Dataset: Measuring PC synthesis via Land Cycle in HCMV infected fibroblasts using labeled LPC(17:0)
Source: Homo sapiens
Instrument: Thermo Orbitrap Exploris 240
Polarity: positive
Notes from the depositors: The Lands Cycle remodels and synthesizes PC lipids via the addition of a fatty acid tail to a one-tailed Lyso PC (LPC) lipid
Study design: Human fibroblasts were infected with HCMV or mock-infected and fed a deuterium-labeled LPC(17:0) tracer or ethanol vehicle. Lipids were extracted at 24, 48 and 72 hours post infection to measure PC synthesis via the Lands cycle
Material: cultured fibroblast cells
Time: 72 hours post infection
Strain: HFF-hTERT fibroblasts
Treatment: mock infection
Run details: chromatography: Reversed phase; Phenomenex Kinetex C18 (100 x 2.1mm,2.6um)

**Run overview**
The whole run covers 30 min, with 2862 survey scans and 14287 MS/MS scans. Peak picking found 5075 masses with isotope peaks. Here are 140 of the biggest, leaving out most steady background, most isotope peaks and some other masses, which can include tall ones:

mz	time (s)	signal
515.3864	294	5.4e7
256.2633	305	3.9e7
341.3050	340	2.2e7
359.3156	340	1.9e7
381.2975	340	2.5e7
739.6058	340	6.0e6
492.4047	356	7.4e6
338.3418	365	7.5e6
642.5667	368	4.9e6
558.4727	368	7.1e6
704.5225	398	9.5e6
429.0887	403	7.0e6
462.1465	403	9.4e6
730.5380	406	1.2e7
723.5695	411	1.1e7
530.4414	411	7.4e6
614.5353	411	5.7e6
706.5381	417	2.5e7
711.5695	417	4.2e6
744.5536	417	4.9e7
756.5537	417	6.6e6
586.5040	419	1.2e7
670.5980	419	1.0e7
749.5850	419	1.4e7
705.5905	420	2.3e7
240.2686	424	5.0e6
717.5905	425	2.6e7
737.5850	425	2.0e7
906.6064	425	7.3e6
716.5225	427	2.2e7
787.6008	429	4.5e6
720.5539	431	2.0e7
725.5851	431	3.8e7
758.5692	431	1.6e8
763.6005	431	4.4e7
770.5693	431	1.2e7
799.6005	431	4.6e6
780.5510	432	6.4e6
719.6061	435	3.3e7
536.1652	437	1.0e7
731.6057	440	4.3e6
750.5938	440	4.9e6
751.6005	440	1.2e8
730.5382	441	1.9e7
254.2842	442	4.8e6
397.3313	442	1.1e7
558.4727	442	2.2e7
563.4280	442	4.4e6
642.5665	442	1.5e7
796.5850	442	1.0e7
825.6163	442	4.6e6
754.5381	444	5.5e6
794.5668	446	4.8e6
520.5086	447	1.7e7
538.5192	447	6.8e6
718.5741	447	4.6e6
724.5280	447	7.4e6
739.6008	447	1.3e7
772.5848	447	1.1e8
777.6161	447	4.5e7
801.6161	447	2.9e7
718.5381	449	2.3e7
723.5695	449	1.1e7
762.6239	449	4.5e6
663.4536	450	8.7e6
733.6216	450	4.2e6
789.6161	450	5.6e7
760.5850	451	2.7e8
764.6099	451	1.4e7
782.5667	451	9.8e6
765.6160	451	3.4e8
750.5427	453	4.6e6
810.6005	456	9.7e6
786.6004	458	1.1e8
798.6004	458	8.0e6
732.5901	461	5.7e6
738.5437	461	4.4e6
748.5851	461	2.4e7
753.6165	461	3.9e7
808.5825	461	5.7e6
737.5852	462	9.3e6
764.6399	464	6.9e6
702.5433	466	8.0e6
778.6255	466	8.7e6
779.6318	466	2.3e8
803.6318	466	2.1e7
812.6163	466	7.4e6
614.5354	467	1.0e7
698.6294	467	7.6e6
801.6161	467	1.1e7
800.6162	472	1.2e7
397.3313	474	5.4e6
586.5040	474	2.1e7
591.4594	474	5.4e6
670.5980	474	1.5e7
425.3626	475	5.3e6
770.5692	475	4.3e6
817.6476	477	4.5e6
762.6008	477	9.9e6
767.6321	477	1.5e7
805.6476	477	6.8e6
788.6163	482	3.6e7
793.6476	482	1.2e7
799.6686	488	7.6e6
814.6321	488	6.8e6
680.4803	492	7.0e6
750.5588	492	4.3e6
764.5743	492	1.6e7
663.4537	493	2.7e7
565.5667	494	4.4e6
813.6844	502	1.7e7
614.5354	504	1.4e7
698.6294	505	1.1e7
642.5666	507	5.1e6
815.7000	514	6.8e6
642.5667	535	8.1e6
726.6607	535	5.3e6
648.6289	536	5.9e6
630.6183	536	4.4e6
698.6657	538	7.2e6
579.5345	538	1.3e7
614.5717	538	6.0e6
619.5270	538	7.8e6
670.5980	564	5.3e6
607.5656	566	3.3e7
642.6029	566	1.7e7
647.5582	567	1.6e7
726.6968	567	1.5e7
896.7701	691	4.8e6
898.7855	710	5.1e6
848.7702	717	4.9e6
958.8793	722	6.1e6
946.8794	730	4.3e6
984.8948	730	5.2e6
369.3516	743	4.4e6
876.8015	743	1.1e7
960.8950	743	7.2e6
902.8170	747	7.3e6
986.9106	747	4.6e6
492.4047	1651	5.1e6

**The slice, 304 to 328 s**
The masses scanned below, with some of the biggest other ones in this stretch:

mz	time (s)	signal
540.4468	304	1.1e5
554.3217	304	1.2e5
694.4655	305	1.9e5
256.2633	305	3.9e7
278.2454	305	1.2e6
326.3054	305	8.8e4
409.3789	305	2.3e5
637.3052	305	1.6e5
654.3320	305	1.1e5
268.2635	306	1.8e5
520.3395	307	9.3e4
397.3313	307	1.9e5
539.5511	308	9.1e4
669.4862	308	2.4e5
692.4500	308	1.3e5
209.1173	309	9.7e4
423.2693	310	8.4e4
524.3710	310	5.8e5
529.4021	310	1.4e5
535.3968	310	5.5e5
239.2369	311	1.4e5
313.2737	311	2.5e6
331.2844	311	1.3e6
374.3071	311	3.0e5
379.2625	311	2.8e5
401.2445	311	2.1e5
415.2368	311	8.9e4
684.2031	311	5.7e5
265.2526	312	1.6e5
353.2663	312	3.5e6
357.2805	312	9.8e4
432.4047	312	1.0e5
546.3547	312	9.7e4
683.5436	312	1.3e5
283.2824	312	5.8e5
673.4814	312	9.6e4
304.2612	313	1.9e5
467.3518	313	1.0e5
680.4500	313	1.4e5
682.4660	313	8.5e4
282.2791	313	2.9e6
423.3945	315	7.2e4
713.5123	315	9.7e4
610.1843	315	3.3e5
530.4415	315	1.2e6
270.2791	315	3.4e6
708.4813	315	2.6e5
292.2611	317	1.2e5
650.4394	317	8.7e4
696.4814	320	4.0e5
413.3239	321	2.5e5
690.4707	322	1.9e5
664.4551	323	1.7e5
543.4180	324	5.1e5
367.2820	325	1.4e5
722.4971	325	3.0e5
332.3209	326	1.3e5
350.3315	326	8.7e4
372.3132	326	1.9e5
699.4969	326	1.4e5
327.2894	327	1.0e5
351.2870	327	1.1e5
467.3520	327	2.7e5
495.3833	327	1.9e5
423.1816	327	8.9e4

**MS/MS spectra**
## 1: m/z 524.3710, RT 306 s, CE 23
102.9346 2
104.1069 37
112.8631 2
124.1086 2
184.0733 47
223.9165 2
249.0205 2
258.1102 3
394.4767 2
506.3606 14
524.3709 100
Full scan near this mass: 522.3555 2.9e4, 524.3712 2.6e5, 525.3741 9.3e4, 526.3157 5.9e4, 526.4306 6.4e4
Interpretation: [M+H]+ of LPC 18:0, C26H54NO7P (rule-based lipid annotation). Branching and the place of the chain on the backbone are not determined.
Assigned peaks:
104.1069 C5H14NO+
184.0733 C5H15NO4P+
258.1102 C8H21NO6P+
506.3606 C26H53NO6P+ loss of H2O
524.3709 C26H55NO7P+ precursor

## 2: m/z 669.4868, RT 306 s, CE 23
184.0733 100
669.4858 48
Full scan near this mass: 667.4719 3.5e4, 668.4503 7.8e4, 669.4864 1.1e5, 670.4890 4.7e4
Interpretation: Formula candidates: C45H65O4+ 0.11.

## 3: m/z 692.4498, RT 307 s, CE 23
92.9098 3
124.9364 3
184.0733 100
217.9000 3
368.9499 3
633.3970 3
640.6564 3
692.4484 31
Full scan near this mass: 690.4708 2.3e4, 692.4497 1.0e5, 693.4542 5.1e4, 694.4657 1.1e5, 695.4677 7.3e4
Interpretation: C35H67NO10P+; most likely C35H66NO10P as [M+H]+. No structure assigned. Estimated probability 0.74.
Assigned peaks:
184.0733 C5H15NO4P+
692.4484 C35H67NO10P+ precursor

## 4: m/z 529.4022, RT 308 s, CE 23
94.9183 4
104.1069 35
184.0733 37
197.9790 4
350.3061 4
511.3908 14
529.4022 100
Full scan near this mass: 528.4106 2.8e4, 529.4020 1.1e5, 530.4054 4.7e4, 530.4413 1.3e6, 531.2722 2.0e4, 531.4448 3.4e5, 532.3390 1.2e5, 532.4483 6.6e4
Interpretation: Neutral losses: H2O to 511.3908.

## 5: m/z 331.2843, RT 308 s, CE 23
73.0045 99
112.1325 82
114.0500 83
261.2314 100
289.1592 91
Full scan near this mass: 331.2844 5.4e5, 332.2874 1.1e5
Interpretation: The ion is C19H39O4+. Another ion of the same compound would help confirm this. Much of the strong signal is not assigned to this ion.

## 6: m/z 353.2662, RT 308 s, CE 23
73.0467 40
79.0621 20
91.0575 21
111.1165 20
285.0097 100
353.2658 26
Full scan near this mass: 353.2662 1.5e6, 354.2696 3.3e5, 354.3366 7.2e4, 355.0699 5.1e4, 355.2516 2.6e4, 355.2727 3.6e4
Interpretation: Likely siloxane background ion. A better scan would help confirm this. Estimated probability 0.93.

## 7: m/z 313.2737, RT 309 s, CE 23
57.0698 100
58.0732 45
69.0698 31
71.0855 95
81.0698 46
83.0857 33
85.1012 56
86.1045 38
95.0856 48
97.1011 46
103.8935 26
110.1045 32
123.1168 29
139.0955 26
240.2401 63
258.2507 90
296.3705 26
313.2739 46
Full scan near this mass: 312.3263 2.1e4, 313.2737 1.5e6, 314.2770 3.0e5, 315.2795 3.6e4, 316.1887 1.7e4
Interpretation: The ion is C19H37O3+. Estimated probability 0.99.
Assigned peaks:
57.0698 C4H9+
69.0698 C5H9+
71.0855 C5H11+
81.0698 C6H9+
83.0857 C6H11+
85.1012 C6H13+
95.0856 C7H11+
97.1011 C7H13+
123.1168 C9H15+ loss of C10H22O3
313.2739 C19H37O3+ precursor

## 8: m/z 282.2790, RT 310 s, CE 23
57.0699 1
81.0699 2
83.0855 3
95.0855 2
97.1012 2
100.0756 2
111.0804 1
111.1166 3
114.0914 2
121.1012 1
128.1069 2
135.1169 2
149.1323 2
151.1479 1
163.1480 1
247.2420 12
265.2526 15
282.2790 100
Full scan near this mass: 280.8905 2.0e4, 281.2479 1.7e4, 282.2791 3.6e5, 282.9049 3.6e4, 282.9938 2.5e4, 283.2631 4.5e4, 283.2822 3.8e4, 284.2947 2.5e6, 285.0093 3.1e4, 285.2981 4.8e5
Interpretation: A weak lead: FA 18:1 amide, C18H35NO, [M+H]+. Estimated probability 0.58.
Assigned peaks:
57.0699 C4H9+
81.0699 C6H9+
83.0855 C6H11+ loss of C12H25NO
95.0855 C7H11+ loss of C11H25NO
97.1012 C7H13+ loss of C11H23NO
100.0756 C5H10NO+ loss of C13H26
111.0804 C7H11O+ loss of C11H25N
111.1166 C8H15+ loss of C10H21NO
114.0914 C6H12NO+ loss of C12H24
121.1012 C9H13+
128.1069 C7H14NO+ loss of C11H22
135.1169 C10H15+
149.1323 C11H17+
151.1479 C11H19+ loss of C7H17NO
247.2420 C18H31+ loss of H2O + NH3
265.2526 C18H33O+ loss of NH3
282.2790 C18H36NO+ precursor

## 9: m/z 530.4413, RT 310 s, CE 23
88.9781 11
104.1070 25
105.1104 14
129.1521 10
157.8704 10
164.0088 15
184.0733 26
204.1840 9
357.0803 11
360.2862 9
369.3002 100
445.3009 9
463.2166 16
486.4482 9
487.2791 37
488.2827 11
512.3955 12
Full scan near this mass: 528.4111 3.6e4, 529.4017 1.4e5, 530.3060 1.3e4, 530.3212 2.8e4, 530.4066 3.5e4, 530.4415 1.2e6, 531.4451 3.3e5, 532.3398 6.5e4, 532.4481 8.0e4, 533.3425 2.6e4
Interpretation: Tentative composition C30H60NO6+. Estimated probability 0.53.
Assigned peaks:
369.3002 C22H41O4+ loss of C8H19NO2

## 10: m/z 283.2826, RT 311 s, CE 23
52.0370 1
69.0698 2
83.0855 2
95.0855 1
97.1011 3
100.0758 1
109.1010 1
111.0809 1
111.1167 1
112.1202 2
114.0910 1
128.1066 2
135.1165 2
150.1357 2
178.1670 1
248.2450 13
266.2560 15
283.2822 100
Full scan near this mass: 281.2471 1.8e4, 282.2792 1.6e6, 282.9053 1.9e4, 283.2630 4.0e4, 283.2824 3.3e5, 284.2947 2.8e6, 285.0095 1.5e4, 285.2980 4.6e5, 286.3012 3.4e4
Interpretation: The ion is C18H36NO+. What was isolated is the M+1 isotope of that ion.

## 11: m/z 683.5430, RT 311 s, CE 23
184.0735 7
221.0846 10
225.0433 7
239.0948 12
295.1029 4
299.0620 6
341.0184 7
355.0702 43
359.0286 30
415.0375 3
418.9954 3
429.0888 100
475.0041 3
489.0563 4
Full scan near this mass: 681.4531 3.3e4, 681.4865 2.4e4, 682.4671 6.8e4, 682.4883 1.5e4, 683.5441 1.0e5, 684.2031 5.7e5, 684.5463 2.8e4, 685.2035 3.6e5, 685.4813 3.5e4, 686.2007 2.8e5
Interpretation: Likely siloxane background ion. Estimated probability 0.95. The spectrum may be mixed.

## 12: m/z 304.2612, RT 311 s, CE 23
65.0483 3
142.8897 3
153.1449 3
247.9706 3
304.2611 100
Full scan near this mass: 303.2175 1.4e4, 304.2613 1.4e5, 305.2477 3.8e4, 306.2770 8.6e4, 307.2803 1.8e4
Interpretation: Comes out with scan 8, and together they fit one molecule, C18H35NO, as [M+H]+ there and [M+Na]+ here. That would make the ion C18H35NNaO+.

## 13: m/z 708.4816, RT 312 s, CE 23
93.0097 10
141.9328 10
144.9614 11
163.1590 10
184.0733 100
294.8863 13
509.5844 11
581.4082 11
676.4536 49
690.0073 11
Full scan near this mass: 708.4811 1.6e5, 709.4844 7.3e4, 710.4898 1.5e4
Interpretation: Tentative composition C36H71NO10P+. A better scan would help confirm this. Estimated probability 0.70.
Assigned peaks:
184.0733 C5H15NO4P+
676.4536 C35H67NO9P+ loss of CH4O

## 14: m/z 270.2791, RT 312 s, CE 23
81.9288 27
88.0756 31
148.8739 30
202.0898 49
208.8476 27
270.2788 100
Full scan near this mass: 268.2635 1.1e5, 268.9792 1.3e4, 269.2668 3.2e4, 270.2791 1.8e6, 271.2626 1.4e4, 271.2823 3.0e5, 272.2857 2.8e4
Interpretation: Tentative composition C17H36NO+. A better scan would help confirm this. Much of the strong signal is not assigned to this ion.

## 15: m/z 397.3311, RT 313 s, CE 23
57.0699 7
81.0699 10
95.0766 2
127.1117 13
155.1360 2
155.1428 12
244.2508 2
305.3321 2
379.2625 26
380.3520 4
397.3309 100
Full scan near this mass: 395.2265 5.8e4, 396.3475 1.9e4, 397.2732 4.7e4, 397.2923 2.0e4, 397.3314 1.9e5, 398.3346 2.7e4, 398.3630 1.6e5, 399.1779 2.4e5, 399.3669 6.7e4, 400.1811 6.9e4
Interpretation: Tentative composition C24H45O4+. A better scan would help confirm this. Estimated probability 0.81.
Ranked candidates for C24H44O4 [M+H]+:
0.16 CCCCC(CC)C(=O)OCC1CCC(COC(=O)C(CC)CCCC)CC1
0.04 CCCCC(CC)C(=O)OC1C(C)(C)C(OC(=O)C(CC)CCCC)C1(C)C
0.03 bis(2-ethylhexyl) cyclohexane-1,2-dicarboxylate, CCCCC(CC)COC(=O)C1CCCCC1C(=O)OCC(CC)CCCC
0.77 not listed
Assigned peaks:
57.0699 C4H9+
81.0699 C6H9+
127.1117 C8H15O+
155.1428 C10H19O+
397.3309 C24H45O4+ precursor

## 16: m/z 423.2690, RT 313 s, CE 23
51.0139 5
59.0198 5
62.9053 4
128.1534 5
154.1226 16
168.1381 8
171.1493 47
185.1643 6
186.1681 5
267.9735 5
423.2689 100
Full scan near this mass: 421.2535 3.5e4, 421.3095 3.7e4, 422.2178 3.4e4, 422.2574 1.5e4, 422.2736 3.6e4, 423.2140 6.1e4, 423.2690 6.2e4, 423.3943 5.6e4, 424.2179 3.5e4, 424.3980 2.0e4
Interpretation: Not annotated. The spectrum may be mixed.

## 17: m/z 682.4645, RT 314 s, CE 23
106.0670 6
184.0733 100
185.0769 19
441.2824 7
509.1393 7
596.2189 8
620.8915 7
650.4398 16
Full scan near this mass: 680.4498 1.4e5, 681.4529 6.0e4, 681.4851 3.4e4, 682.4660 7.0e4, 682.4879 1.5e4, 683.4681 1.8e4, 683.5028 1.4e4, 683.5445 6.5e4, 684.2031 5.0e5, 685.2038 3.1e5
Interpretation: Tentative composition C34H69NO10P+. A better scan would help confirm this. Estimated probability 0.70.
Ranked candidates for C34H68NO10P [M+H]+:
0.30 COCCCCCCCCCCCC(=O)OCC(COP(=O)([O-])OCC[N+](C)(C)C)OC(=O)CCCCCCCCCCCOC
0.70 not listed
Assigned peaks:
184.0733 C5H15NO4P+
650.4398 C33H65NO9P+ loss of CH4O

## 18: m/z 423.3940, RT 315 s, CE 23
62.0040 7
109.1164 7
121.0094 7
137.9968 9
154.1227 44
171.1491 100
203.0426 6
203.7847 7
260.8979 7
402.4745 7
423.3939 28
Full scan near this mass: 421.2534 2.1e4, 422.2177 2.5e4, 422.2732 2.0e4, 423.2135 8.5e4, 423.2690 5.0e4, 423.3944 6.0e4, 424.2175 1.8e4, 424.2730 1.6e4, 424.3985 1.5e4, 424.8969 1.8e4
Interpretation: The ion is C26H51N2O2+. A better scan would help confirm this. Estimated probability 0.93. The spectrum may be mixed.
Assigned peaks:
154.1227 C9H16NO+
171.1491 C9H19N2O+
423.3939 C26H51N2O2+ precursor

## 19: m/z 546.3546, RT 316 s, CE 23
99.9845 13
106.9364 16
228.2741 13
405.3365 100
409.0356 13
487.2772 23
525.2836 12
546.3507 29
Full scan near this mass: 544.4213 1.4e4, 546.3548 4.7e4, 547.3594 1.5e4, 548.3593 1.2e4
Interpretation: Comes out with scan 1, and together they fit one molecule, C26H54NO7P, as [M+H]+ there and [M+Na]+ here. So this ion is probably C26H54NNaO7P+.

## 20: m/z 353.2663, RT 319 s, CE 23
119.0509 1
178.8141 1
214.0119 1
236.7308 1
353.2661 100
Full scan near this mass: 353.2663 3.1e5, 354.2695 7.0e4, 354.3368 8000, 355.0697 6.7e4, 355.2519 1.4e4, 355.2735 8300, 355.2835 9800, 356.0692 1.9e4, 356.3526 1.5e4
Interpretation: Tentative composition C19H38NaO4+. Another ion of the same compound would help confirm this.

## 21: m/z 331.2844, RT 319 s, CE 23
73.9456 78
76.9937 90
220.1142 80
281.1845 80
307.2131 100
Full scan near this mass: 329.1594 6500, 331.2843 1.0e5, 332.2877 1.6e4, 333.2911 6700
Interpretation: Tentative composition C19H39O4+. A better scan would help confirm this. Much of the strong signal is not assigned to this ion.

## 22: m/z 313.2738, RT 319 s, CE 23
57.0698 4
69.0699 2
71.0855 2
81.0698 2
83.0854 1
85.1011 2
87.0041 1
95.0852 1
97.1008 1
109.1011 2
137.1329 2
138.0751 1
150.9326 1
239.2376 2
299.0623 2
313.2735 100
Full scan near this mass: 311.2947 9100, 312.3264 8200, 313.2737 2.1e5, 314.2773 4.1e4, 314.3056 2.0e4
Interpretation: Likely the lipid MG 16:0 (C19H38O4, [M+H-H2O]+). Estimated probability 0.86.
Assigned peaks:
57.0698 C4H9+
69.0699 C5H9+
71.0855 C5H11+
81.0698 C6H9+
83.0854 C6H11+
85.1011 C6H13+
95.0852 C7H11+
97.1008 C7H13+
109.1011 C8H13+
137.1329 C10H17+ loss of C9H20O3
239.2376 C16H31O+ loss of C3H6O2
313.2735 C19H37O3+ precursor

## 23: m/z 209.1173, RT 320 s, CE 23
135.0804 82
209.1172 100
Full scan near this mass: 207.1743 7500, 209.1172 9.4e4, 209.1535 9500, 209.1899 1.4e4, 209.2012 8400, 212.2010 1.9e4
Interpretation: C12H17O3+; most likely C12H16O3 as [M+H]+. No structure assigned. Estimated probability 0.78.
Assigned peaks:
135.0804 C9H11O+ loss of C3H6O2
209.1172 C12H17O3+ precursor

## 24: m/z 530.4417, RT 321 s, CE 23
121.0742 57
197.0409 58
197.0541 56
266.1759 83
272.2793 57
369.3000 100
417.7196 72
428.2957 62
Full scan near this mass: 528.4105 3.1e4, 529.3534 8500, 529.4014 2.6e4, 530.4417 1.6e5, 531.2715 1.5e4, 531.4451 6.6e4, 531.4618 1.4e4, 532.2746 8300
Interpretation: Tentative composition C30H60NO6+. A better scan would help confirm this. Much of the strong signal is not assigned to this ion.

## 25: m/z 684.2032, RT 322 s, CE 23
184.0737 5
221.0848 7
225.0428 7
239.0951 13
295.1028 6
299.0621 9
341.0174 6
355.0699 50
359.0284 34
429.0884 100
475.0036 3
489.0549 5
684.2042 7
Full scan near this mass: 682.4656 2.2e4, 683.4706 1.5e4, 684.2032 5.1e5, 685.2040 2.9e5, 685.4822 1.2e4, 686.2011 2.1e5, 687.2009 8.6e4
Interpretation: Likely siloxane background ion. Estimated probability 0.95.

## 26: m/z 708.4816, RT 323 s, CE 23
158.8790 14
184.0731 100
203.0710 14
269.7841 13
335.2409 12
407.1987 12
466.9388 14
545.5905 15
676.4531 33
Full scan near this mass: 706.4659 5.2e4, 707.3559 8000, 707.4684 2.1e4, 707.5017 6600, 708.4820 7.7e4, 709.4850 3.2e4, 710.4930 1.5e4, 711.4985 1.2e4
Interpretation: Tentative composition C36H71NO10P+. Estimated probability 0.57.
Assigned peaks:
184.0731 C5H15NO4P+
203.0710 C12H11O3+
676.4531 C35H67NO9P+ loss of CH4O

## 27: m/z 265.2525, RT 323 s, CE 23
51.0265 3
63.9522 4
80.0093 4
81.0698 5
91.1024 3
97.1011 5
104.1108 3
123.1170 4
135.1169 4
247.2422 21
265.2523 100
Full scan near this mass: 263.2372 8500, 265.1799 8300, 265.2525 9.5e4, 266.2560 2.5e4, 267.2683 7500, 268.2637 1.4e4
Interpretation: This mass peaks at the same time as that of scan 8, and the two masses fit one molecule, C18H35NO, as [M+H]+ there and [M+H-NH3]+ here. The ion is then C18H33O+.
Assigned peaks:
81.0698 C6H9+ loss of C12H24O
97.1011 C7H13+ loss of C11H20O
123.1170 C9H15+ loss of C9H18O
135.1169 C10H15+ loss of C8H18O
247.2422 C18H31+ loss of H2O
265.2523 C18H33O+ precursor

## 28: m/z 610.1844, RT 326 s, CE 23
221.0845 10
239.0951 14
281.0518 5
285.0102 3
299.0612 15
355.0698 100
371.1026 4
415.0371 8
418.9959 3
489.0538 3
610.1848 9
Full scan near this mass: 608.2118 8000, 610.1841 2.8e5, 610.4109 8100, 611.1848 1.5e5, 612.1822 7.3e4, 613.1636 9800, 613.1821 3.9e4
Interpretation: Likely siloxane background ion. Estimated probability 0.95.

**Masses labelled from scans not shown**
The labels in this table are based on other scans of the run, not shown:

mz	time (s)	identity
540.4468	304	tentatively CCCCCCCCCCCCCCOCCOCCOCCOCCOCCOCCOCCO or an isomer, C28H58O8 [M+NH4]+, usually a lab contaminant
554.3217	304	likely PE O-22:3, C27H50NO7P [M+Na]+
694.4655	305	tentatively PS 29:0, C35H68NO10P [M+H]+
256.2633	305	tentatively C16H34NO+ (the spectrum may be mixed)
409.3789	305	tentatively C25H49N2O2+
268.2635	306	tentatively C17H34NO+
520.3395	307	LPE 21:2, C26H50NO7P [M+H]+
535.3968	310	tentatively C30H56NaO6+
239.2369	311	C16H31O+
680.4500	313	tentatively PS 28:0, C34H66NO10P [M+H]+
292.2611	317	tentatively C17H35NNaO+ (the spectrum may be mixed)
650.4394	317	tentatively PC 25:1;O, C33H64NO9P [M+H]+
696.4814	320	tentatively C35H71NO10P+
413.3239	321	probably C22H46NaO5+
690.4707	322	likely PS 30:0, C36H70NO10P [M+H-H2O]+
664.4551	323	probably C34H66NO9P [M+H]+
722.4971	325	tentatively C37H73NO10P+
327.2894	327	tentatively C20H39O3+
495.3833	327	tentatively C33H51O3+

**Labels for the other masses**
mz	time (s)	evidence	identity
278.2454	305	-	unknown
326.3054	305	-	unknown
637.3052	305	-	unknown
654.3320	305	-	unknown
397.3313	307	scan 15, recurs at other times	tentatively C24H45O4+ (perhaps background, or a peak's tail)
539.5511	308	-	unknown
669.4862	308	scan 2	unknown
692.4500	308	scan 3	probably C35H66NO10P [M+H]+
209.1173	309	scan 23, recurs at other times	probably C12H16O3 [M+H]+ (perhaps background, or a peak's tail)
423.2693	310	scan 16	unknown
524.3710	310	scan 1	LPC 18:0, C26H54NO7P [M+H]+
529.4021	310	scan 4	unknown
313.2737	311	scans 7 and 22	likely MG 16:0, C19H38O4 [M+H-H2O]+
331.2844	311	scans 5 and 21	probably C19H39O4+ (the spectrum may be mixed)
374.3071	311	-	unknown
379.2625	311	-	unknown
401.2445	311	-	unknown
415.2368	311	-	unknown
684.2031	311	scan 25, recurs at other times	probably a siloxane background ion (perhaps background, or a peak's tail)
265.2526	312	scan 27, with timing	probably [M+H-NH3]+ of the molecule that gives 282.2791 (tentatively FA 18:1 amide), usually a lab contaminant
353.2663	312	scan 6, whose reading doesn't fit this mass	unknown
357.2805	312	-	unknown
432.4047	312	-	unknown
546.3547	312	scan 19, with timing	probably [M+Na]+ of the molecule that gives 524.3710 (LPC 18:0)
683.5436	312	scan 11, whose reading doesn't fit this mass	unknown
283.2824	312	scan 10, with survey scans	probably an isotope peak of 282.2791
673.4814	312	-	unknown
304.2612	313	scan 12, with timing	probably [M+Na]+ of the molecule that gives 282.2791 (tentatively FA 18:1 amide), usually a lab contaminant
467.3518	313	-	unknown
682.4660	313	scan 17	tentatively C34H69NO10P+
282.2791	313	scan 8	tentatively FA 18:1 amide, C18H35NO [M+H]+, usually a lab contaminant
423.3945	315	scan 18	probably C26H51N2O2+ (the spectrum may be mixed)
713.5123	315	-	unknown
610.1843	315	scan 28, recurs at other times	probably a siloxane background ion (perhaps background, or a peak's tail)
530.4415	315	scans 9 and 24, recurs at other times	tentatively C30H60NO6+ (perhaps background, or a peak's tail)
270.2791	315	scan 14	tentatively C17H36NO+ (the spectrum may be mixed)
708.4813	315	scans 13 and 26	tentatively C36H71NO10P+
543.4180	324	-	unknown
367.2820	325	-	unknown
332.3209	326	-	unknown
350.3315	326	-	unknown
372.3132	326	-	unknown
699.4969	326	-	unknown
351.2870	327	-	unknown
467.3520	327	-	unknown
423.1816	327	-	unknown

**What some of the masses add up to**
- At 310 s, 2 masses probably come from one molecule, LPC 18:0 (C26H54NO7P): 524.3710 [M+H]+ and 546.3547 [M+Na]+.
- At 313 s, 3 masses probably come from one molecule, tentatively FA 18:1 amide (C18H35NO), usually a lab contaminant: 282.2791 [M+H]+, 304.2612 [M+Na]+ and 265.2526 [M+H-NH3]+.